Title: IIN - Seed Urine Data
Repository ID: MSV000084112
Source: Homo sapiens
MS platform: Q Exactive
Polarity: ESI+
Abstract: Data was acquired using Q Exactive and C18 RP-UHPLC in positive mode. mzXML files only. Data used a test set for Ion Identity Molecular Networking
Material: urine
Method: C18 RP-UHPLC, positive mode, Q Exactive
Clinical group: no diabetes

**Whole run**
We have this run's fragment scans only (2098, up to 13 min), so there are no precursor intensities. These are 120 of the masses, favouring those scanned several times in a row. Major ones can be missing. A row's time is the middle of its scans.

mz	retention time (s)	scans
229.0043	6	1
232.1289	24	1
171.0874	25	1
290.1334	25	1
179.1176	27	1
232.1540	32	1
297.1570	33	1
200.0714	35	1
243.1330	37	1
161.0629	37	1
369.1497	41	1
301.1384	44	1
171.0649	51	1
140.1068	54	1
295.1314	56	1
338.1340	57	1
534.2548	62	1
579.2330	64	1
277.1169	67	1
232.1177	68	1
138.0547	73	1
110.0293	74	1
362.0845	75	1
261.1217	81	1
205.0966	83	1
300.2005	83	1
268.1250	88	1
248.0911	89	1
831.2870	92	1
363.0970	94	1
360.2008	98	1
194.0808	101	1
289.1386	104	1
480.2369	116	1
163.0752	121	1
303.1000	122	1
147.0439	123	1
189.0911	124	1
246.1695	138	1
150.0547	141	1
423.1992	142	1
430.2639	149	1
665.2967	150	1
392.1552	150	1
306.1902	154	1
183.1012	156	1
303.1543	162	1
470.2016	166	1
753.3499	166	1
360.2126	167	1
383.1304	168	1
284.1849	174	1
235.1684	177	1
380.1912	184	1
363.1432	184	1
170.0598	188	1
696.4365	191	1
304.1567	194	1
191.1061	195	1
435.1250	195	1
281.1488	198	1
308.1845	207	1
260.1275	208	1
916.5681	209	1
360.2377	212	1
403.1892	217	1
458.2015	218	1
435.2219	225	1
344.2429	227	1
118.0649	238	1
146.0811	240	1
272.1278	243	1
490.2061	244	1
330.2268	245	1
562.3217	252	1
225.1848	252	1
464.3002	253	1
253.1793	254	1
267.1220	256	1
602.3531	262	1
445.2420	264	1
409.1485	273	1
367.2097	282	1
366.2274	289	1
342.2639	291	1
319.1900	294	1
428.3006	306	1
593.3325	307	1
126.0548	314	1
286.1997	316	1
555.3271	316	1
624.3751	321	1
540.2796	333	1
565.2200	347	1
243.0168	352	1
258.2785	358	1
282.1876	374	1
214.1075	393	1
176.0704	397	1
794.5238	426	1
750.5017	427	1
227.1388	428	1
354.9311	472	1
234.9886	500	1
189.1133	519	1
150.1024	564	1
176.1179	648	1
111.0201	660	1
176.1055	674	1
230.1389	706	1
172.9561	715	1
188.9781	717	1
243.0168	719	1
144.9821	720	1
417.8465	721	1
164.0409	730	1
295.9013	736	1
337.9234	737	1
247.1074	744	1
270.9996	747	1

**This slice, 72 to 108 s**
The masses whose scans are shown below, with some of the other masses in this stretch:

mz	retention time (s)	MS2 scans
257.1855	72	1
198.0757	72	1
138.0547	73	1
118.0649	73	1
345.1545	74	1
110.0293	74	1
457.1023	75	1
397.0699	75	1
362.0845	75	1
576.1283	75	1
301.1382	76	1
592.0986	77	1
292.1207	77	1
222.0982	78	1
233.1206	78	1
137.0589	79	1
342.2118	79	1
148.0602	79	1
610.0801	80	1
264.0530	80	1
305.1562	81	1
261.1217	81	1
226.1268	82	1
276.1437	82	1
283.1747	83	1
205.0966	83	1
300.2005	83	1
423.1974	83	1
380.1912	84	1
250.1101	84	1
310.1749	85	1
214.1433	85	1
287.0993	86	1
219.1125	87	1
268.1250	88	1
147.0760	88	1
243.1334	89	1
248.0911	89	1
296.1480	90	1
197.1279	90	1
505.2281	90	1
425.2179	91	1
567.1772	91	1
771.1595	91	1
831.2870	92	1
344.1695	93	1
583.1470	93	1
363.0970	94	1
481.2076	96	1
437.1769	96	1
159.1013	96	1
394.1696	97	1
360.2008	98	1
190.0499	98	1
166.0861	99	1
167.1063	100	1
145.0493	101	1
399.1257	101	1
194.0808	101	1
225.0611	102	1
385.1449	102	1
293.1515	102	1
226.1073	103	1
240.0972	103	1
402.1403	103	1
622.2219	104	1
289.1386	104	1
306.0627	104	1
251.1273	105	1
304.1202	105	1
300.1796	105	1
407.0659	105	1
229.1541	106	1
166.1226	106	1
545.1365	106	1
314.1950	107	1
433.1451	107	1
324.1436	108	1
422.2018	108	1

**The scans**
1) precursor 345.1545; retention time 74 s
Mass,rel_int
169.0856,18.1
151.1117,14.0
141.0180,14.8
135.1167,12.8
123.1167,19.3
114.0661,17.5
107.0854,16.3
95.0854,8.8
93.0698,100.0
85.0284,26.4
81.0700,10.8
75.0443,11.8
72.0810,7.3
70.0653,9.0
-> Tentative composition C16H25O8+.
Annotated peaks:
75.0443: C3H7O2+
81.0700: C6H9+
85.0284: C4H5O2+
93.0698: C7H9+
95.0854: C7H11+
107.0854: C8H11+
123.1167: C9H15+
135.1167: C10H15+
141.0180: C6H5O4+
151.1117: C10H15O+
169.0856: C9H13O3+

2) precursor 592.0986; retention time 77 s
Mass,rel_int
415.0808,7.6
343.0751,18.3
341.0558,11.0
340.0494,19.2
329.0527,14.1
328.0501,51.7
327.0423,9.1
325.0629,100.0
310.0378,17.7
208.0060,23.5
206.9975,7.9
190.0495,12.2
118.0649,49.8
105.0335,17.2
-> Small ions: 118.0649 C8H8N+.

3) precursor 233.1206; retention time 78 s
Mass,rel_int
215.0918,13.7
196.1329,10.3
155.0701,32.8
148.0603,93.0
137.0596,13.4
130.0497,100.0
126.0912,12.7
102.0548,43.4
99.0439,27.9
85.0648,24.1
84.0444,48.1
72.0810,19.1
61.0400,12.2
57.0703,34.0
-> C10H18NO5+; most likely C10H17NO5 as [M+H]+. No structure assigned. Likely class: Carboxylic acids and derivatives. The selected precursor is its M+1 isotope peak.

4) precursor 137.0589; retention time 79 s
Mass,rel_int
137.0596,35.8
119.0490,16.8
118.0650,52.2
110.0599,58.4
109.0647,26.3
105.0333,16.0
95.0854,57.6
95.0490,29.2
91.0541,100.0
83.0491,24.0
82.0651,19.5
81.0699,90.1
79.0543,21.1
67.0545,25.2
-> C8H9O2+; most likely C8H8O2 as [M+H]+. No structure assigned.
Annotated peaks:
67.0545: C5H7+ loss of C3H2O2
79.0543: C6H7+ loss of C2H2O2
81.0699: C6H9+ loss of C2O2
83.0491: C5H7O+ loss of C3H2O
91.0541: C7H7+ loss of CH2O2
95.0490: C6H7O+ loss of C2H2O
105.0333: C7H5O+ loss of CH4O
109.0647: C7H9O+ loss of CO
119.0490: C8H7O+ loss of H2O
137.0596: precursor

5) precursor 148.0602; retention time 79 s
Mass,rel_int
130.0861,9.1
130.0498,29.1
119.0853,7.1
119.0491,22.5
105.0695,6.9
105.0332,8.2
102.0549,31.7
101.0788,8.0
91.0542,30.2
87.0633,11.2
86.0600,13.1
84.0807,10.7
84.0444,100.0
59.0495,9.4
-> C5H10NO4+; most likely C5H9NO4 as [M+H]+. No structure assigned.
Chance of each structure for C5H9NO4 [M+H]+:
glutamic acid, NC(CCC(=O)O)C(=O)O: 17%
4-Hydroxyglutamate semialdehyde, NC(CC(O)C=O)C(=O)O: 8%
O=C(O)C1NCC(O)C1O: 4%
other: 71%
Annotated peaks:
59.0495: C3H7O+ loss of C2H3NO3
84.0444: C4H6NO+ loss of CH2O2 + H2O
86.0600: C4H8NO+ loss of CH2O3
102.0549: C4H8NO2+ loss of CH2O2
130.0498: C5H8NO3+ loss of H2O

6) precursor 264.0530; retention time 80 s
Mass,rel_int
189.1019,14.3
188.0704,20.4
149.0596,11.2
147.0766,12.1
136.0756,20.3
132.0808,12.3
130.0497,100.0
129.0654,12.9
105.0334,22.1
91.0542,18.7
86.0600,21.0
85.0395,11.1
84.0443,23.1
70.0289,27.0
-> Tentative composition C9H14NO6S+. This ion alone may not settle the call.
Annotated peaks:
91.0542: C7H7+
105.0334: C7H5O+

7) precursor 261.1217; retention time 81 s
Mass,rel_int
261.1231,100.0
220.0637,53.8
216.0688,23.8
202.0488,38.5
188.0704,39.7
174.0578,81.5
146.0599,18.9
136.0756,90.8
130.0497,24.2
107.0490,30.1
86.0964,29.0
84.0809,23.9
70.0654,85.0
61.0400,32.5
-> C14H17N2O3+; most likely C14H16N2O3 as [M+H]+. No structure assigned.
Annotated peaks:
70.0654: C4H8N+
84.0809: C5H10N+
86.0964: C5H12N+
107.0490: C7H7O+
130.0497: C5H8NO3+
136.0756: C8H10NO+
146.0599: C9H8NO+
188.0704: C11H10NO2+ loss of C3H7NO
202.0488: C11H8NO3+ loss of C3H9N
261.1231: precursor

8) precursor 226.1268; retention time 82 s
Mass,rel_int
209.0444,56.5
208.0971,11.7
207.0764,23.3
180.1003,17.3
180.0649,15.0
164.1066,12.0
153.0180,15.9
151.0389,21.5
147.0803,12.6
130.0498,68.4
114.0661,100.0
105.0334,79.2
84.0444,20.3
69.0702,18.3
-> Small ions: 114.0661 C4H8N3O+, 84.0444 C4H6NO+, 69.0702 C5H9+.

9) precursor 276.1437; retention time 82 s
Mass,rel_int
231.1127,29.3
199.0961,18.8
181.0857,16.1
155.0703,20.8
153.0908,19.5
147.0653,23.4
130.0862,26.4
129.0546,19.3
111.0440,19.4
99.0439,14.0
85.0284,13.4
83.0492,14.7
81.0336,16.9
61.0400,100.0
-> Tentative composition C12H22NO6+.
Annotated peaks:
81.0336: C5H5O+
83.0492: C5H7O+
85.0284: C4H5O2+
99.0439: C5H7O2+
111.0440: C6H7O2+
129.0546: C6H9O3+
130.0862: C6H12NO2+
147.0653: C6H11O4+
153.0908: C9H13O2+
155.0703: C8H11O3+
181.0857: C10H13O3+
199.0961: C10H15O4+ loss of C2H7NO2

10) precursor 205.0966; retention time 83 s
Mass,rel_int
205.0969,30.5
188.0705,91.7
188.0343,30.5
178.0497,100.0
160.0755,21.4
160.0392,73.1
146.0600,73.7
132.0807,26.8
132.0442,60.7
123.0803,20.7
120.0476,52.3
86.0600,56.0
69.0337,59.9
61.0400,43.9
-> C11H13N2O2+; most likely C11H12N2O2 as [M+H]+. No structure assigned.
Chance of each structure for C11H12N2O2 [M+H]+:
Tryptophan, NC(Cc1c[nH]c2ccccc12)C(=O)O: 44%
3-(2-oxo-1,3-dihydroindol-3-yl)propanamide, NC(=O)CCC1C(=O)Nc2ccccc21: 4%
other: 52%
Annotated peaks:
69.0337: C4H5O+
86.0600: C4H8NO+
123.0803: C8H11O+ loss of C3H2N2O
132.0442: C8H6NO+ loss of C3H7NO
132.0807: C9H10N+ loss of C2H3NO2
146.0600: C9H8NO+ loss of C2H5NO
160.0392: C9H6NO2+ loss of C2H7N
160.0755: C10H10NO+ loss of CH3NO
188.0705: C11H10NO2+ loss of NH3
205.0969: precursor

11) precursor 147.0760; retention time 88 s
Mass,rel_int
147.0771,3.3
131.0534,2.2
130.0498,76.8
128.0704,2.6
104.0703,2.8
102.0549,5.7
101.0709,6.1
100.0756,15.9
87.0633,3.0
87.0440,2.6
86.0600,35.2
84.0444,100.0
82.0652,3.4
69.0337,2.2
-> Composition C5H11N2O3+; not identified further. May be an in-source fragment.
Annotated peaks:
84.0444: C4H6NO+ loss of CH5NO2
86.0600: C4H8NO+ loss of CH3NO2
101.0709: C4H9N2O+ loss of CH2O2
102.0549: C4H8NO2+ loss of CH3NO
130.0498: C5H8NO3+ loss of NH3
147.0771: precursor

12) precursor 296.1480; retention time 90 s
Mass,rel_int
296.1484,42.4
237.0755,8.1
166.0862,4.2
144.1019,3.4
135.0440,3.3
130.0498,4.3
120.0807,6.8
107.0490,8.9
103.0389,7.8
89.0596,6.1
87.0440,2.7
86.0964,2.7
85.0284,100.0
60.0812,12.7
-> Composition C15H22NO5+; not identified further.
Chance of each structure for C15H21NO5 [M+H]+:
4-hydroxyphenylacetoylcarnitine, C[N+](C)(C)CC(CC(=O)[O-])OC(=O)Cc1ccc(O)cc1: 28%
C[N+](C)(C)CC(CC(=O)[O-])OC(=O)Cc1cccc(O)c1 (in silico): 3%
other: 69%
Annotated peaks:
60.0812: C3H10N+
85.0284: C4H5O2+
89.0596: C4H9O2+
103.0389: C4H7O3+
107.0490: C7H7O+
120.0807: C8H10N+
130.0498: C5H8NO3+
166.0862: C9H12NO2+
237.0755: C12H13O5+ loss of C3H9N
296.1484: precursor

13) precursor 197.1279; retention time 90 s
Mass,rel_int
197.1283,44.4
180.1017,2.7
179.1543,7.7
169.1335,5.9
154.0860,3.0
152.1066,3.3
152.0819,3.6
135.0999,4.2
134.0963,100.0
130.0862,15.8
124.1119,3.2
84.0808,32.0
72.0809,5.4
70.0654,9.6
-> Composition C10H17N2O2+; not identified further.
Annotated peaks:
70.0654: C4H8N+
72.0809: C4H10N+
84.0808: C5H10N+
130.0862: C6H12NO2+ loss of C4H5N
134.0963: C9H12N+ loss of CH5NO2
169.1335: C9H17N2O+ loss of CO
197.1283: precursor

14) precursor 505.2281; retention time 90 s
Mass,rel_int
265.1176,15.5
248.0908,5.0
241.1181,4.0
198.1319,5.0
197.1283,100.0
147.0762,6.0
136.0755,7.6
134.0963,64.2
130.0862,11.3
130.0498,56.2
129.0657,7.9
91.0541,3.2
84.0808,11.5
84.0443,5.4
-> Small ions: 147.0762 C5H11N2O3+, 136.0755 C8H10NO+, 134.0963 C9H12N+, 130.0862 C6H12NO2+, 130.0498 C5H8NO3+, 129.0657 C5H9N2O2+, 84.0808 C5H10N+, 84.0443 C4H6NO+. Ranked ion formulas (unconfirmed): C24H33N4O8+, score 0.13.

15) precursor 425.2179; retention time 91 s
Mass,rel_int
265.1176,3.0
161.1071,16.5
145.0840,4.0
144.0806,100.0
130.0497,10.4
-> Ranked ion formulas (unconfirmed): C23H29N4O4+, score 0.63. The first would be C23H28N4O4 as [M+H]+. Under C23H29N4O4+: assigned product ions: 161.1071 C10H13N2+, 144.0806 C10H10N+, 130.0497 C5H8NO3+.

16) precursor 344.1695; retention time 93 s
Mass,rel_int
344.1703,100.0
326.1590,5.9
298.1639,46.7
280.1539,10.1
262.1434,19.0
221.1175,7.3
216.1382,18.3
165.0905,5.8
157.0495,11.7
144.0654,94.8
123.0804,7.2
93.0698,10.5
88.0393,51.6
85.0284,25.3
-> C16H26NO7+; most likely C16H25NO7 as [M+H]+. No structure assigned.
Annotated peaks:
85.0284: C4H5O2+
88.0393: C3H6NO2+
93.0698: C7H9+
123.0804: C8H11O+
144.0654: C6H10NO3+
157.0495: C7H9O4+
165.0905: C10H13O2+
216.1382: C14H18NO+
221.1175: C13H17O3+
262.1434: C15H20NO3+
280.1539: C15H22NO4+ loss of CH2O2 + H2O
298.1639: C15H24NO5+ loss of CH2O2
326.1590: C16H24NO6+ loss of H2O
344.1703: precursor

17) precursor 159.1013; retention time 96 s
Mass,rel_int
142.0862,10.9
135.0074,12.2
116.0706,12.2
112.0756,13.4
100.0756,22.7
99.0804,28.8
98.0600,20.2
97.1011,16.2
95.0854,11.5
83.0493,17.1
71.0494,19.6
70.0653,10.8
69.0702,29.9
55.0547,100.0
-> Mass differences fit C2H4O2 to 99.0804, CH2O2 + H2O to 95.0854. Small ions: 116.0706 C5H10NO2+, 112.0756 C6H10NO+, 100.0756 C5H10NO+, 99.0804 C6H11O+, 98.0600 C5H8NO+, 97.1011 C7H13+, 95.0854 C7H11+, 83.0493 C5H7O+, 71.0494 C4H7O+, 69.0702 C5H9+, 55.0547 C4H7+.

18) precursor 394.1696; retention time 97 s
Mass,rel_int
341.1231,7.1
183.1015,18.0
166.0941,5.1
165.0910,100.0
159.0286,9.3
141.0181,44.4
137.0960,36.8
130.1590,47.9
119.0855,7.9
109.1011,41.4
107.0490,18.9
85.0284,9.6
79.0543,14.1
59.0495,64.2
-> Composition C16H28NO10+; not identified further.
Annotated peaks:
59.0495: C3H7O+
79.0543: C6H7+
85.0284: C4H5O2+
107.0490: C7H7O+
109.1011: C8H13+
119.0855: C9H11+
137.0960: C9H13O+
141.0181: C6H5O4+
159.0286: C6H7O5+
165.0910: C10H13O2+
183.1015: C10H15O3+
341.1231: C16H21O8+ loss of 2 H2O + NH3

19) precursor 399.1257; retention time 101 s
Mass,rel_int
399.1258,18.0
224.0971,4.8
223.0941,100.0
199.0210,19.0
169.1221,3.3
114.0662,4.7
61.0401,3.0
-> C16H24NaO10+; most likely C16H24O10 as [M+Na]+. No structure assigned.
Annotated peaks:
199.0210: C6H8NaO6+
223.0941: C10H16NaO4+
399.1258: precursor

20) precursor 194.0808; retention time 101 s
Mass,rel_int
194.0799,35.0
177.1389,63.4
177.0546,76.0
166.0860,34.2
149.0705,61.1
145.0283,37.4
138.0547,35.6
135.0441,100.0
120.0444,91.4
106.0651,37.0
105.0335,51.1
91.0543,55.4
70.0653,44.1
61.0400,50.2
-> C10H12NO3+; most likely C10H11NO3 as [M+H]+. No structure assigned.
Chance of each structure for C10H11NO3 [M+H]+:
Phenylacetylglycine, O=C(O)CNC(=O)Cc1ccccc1: 14%
other: 86%
Annotated peaks:
70.0653: C4H8N+
91.0543: C7H7+
105.0335: C7H5O+ loss of C3H7NO2
106.0651: C7H8N+ loss of C3H4O3
120.0444: C7H6NO+ loss of C3H6O2
135.0441: C8H7O2+ loss of C2H5NO
138.0547: C7H8NO2+ loss of C3H4O
145.0283: C9H5O2+
166.0860: C9H12NO2+ loss of CO
177.0546: C10H9O3+ loss of NH3
194.0799: precursor

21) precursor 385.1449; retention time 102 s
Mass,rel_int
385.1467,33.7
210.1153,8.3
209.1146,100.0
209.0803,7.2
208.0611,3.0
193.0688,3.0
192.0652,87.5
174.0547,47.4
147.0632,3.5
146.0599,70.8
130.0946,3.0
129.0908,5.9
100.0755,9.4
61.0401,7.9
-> Small ions: 129.0908 C7H13O2+, 100.0755 C5H10NO+.

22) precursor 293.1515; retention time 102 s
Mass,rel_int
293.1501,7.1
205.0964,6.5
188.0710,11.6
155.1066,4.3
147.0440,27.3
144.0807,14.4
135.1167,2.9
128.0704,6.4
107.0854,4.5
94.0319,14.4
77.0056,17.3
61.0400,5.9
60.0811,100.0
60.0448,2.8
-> Small ions: 144.0807 C10H10N+, 128.0704 C6H10NO2+, 60.0811 C3H10N+. Ranked ion formulas (unconfirmed): C12H25N2O4S+, score 0.10.

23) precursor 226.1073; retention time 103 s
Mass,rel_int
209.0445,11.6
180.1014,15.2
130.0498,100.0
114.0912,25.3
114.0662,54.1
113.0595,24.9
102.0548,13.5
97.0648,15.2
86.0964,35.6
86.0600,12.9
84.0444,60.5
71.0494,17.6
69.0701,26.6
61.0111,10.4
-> Composition C11H16NO4+; not identified further. Likely class: Carboxylic acids and derivatives.
Annotated peaks:
69.0701: C5H9+
71.0494: C4H7O+
84.0444: C4H6NO+
86.0600: C4H8NO+
86.0964: C5H12N+
97.0648: C6H9O+
102.0548: C4H8NO2+
113.0595: C6H9O2+
114.0912: C6H12NO+
130.0498: C5H8NO3+ loss of C6H8O
180.1014: C10H14NO2+ loss of CH2O2

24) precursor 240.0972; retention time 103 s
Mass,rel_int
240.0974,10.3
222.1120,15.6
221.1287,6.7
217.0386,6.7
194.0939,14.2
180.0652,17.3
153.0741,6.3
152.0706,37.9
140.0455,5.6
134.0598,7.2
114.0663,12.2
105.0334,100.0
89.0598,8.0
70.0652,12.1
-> Composition C10H14N3O4+; not identified further.
Annotated peaks:
70.0652: C4H8N+
89.0598: C4H9O2+
105.0334: C7H5O+
114.0663: C4H8N3O+
134.0598: C8H8NO+
140.0455: C5H6N3O2+
152.0706: C8H10NO2+ loss of C2H4N2O2
180.0652: C9H10NO3+ loss of CH4N2O
240.0974: precursor

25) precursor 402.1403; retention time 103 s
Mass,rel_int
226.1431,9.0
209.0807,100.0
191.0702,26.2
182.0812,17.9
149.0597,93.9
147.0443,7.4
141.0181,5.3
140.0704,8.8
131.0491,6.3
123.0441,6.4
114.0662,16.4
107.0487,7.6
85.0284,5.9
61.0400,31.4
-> C17H24NO10+; most likely C17H20O10 as [M+NH4]+. No structure assigned.
Chance of each structure for C17H20O10 [M+NH4]+:
O=C1CCC(Cc2ccc(O)c(OC3OC(C(=O)O)C(O)C(O)C3O)c2)O1: 18%
O=C1CCC(Cc2ccc(OC3OC(C(=O)O)C(O)C(O)C3O)c(O)c2)O1: 10%
other: 72%
Annotated peaks:
85.0284: C4H5O2+
107.0487: C7H7O+
123.0441: C7H7O2+
131.0491: C9H7O+
141.0181: C6H5O4+
147.0443: C9H7O2+
149.0597: C9H9O2+
182.0812: C9H12NO3+
191.0702: C11H11O3+
209.0807: C11H13O4+
226.1431: C12H20NO3+

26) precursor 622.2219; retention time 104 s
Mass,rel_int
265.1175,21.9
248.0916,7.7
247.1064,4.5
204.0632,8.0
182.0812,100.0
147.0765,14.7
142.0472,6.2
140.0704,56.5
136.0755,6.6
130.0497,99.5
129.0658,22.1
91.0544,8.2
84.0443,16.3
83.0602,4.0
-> Small ions: 147.0765 C5H11N2O3+, 140.0704 C7H10NO2+, 136.0755 C8H10NO+, 130.0497 C5H8NO3+, 129.0658 C5H9N2O2+, 91.0544 C7H7+, 84.0443 C4H6NO+.

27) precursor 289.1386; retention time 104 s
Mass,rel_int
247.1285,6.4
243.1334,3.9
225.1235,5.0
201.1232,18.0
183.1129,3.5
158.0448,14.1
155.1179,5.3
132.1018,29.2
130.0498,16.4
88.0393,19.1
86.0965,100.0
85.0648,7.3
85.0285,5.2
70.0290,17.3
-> C12H21N2O6+; most likely C12H20N2O6 as [M+H]+. No structure assigned.
Annotated peaks:
70.0290: C3H4NO+
85.0285: C4H5O2+
85.0648: C5H9O+
86.0965: C5H12N+
88.0393: C3H6NO2+
130.0498: C5H8NO3+
132.1018: C6H14NO2+
155.1179: C8H15N2O+
158.0448: C6H8NO4+
201.1232: C9H17N2O3+ loss of C3H4O3
225.1235: C11H17N2O3+ loss of CH2O2 + H2O
247.1285: C10H19N2O5+ loss of C2H2O

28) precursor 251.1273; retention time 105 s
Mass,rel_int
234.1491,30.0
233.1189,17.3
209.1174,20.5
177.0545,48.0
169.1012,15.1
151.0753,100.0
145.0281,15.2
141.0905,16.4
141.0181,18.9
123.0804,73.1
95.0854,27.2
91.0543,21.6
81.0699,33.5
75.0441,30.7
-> C14H19O4+; most likely C14H18O4 as [M+H]+. No structure assigned.
Annotated peaks:
75.0441: C3H7O2+
81.0699: C6H9+
91.0543: C7H7+
95.0854: C7H11+
123.0804: C8H11O+
141.0181: C6H5O4+
141.0905: C8H13O2+
151.0753: C9H11O2+
169.1012: C13H13+
177.0545: C10H9O3+ loss of C4H10O
209.1174: C12H17O3+ loss of C2H2O

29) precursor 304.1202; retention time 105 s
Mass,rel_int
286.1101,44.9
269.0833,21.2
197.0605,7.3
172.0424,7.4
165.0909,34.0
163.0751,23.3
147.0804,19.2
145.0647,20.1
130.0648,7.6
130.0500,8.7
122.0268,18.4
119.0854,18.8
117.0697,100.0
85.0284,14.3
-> Mass differences fit H2O to 286.1101, H2O + NH3 to 269.0833. Small ions: 130.0648 C9H8N+, 130.0500 C5H8NO3+, 119.0854 C9H11+, 117.0697 C9H9+, 85.0284 C4H5O2+. Ranked ion formulas (unconfirmed): C13H22NO5S+, score 0.39.

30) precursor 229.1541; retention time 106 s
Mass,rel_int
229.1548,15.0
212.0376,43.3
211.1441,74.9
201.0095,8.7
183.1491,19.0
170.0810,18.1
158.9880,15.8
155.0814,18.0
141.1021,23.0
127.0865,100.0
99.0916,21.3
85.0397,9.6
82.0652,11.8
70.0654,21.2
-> C11H21N2O3+; most likely C11H20N2O3 as [M+H]+. No structure assigned. Likely class: Carboxylic acids and derivatives.
Annotated peaks:
70.0654: C4H8N+
82.0652: C5H8N+
85.0397: C3H5N2O+
99.0916: C5H11N2+
127.0865: C6H11N2O+
141.1021: C7H13N2O+ loss of C4H8O2
155.0814: C7H11N2O2+ loss of C4H10O
170.0810: C8H12NO3+ loss of C3H9N
183.1491: C10H19N2O+ loss of CH2O2
211.1441: C11H19N2O2+ loss of H2O
229.1548: precursor

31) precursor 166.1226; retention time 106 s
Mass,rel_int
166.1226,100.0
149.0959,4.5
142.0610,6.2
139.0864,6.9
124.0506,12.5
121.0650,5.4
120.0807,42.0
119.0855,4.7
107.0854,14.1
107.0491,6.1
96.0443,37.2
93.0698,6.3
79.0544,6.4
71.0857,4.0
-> Composition C10H16NO+; not identified further.
Annotated peaks:
71.0857: C5H11+ loss of C5H5NO
79.0544: C6H7+ loss of C4H9NO
93.0698: C7H9+ loss of C3H7NO
96.0443: C5H6NO+ loss of C5H10
107.0491: C7H7O+ loss of C3H9N
107.0854: C8H11+ loss of C2H5NO
119.0855: C9H11+ loss of CH5NO
120.0807: C8H10N+ loss of C2H6O
121.0650: C8H9O+ loss of C2H7N
149.0959: C10H13O+ loss of NH3
166.1226: precursor

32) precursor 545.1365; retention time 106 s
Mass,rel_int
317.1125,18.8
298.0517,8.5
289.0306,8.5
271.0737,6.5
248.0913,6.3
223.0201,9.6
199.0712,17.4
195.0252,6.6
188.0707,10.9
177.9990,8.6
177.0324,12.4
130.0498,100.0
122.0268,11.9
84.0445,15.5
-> C21H29N4O9S2+; most likely C21H28N4O9S2 as [M+H]+. No structure assigned.
Chance of each structure for C21H28N4O9S2 [M+H]+:
NC(CSSCC(NC(=O)CCC(NC(=O)Cc1ccccc1)C(=O)O)C(=O)NCC(=O)O)C(=O)O (in silico): 20%
other: 80%
Annotated peaks:
84.0445: C4H6NO+
122.0268: C3H8NO2S+
130.0498: C5H8NO3+
188.0707: C11H10NO2+
199.0712: C8H11N2O4+
248.0913: C13H14NO4+

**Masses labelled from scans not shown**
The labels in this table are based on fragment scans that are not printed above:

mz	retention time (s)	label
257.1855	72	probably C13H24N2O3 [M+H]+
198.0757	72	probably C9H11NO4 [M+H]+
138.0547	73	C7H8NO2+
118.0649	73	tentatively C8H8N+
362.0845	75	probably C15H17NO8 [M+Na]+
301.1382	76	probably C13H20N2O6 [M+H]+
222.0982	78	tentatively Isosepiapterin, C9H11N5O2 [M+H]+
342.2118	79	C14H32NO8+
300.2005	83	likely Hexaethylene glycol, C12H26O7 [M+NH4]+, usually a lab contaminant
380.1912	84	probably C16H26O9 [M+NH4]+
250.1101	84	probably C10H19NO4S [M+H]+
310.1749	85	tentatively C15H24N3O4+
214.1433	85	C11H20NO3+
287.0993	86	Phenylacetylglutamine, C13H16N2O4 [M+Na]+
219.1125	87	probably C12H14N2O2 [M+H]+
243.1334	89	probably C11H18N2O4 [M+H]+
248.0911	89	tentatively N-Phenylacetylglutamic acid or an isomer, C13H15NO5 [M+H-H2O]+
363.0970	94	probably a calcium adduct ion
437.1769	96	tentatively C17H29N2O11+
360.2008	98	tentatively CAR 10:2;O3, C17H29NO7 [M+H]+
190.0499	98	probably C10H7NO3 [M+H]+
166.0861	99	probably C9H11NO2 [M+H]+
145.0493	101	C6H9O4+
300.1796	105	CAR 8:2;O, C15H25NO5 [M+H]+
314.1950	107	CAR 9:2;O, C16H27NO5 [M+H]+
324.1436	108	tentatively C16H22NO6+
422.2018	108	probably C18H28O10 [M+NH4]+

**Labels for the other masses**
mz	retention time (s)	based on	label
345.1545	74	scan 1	tentatively C16H25O8+
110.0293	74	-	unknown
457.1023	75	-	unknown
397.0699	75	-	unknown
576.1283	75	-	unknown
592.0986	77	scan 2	unknown
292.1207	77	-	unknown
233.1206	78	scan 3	perhaps an isotope peak of C10H18NO5+
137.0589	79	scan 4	probably C8H8O2 [M+H]+
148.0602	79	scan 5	probably C5H9NO4 [M+H]+
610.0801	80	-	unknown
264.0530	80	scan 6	tentatively C9H14NO6S+
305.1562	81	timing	probably [M+Na]+ of the molecule that gives 300.2005 (likely Hexaethylene glycol), usually a lab contaminant
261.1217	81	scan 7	probably C14H16N2O3 [M+H]+
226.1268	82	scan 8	unknown
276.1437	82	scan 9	tentatively C12H22NO6+
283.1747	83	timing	probably [M+H]+ of the molecule that gives 300.2005 (likely Hexaethylene glycol), usually a lab contaminant
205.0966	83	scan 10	probably C11H12N2O2 [M+H]+
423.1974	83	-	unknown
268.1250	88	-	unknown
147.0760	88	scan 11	C5H11N2O3+
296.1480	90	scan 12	C15H22NO5+
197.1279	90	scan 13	C10H17N2O2+
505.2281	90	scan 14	unknown
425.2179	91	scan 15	unknown
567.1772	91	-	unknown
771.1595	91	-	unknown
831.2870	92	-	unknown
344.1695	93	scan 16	probably C16H25NO7 [M+H]+
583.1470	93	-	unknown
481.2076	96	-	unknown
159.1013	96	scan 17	unknown
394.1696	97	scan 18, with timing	probably [M+NH4]+ of the molecule that gives 399.1257 (C16H24O10)
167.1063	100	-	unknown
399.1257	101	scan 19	probably C16H24O10 [M+Na]+
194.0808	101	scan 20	probably C10H11NO3 [M+H]+
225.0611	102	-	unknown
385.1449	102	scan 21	unknown
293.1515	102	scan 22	unknown
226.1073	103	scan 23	C11H16NO4+
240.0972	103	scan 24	C10H14N3O4+
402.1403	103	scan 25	probably C17H20O10 [M+NH4]+
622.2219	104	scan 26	unknown
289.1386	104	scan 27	probably C12H20N2O6 [M+H]+
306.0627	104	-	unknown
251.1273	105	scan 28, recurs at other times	probably C14H18O4 [M+H]+ (perhaps background, or a peak's tail)
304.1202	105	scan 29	unknown
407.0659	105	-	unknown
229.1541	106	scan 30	probably C11H20N2O3 [M+H]+
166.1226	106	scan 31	C10H16NO+
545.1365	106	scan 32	probably C21H28N4O9S2 [M+H]+
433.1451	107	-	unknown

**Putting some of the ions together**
- At 83 s, 3 masses probably come from one molecule, likely Hexaethylene glycol (C12H26O7), usually a lab contaminant: 300.2005 [M+NH4]+, 283.1747 [M+H]+ and 305.1562 [M+Na]+.
- At 101 s, 2 masses probably come from one molecule, C16H24O10: 399.1257 [M+Na]+ and 394.1696 [M+NH4]+.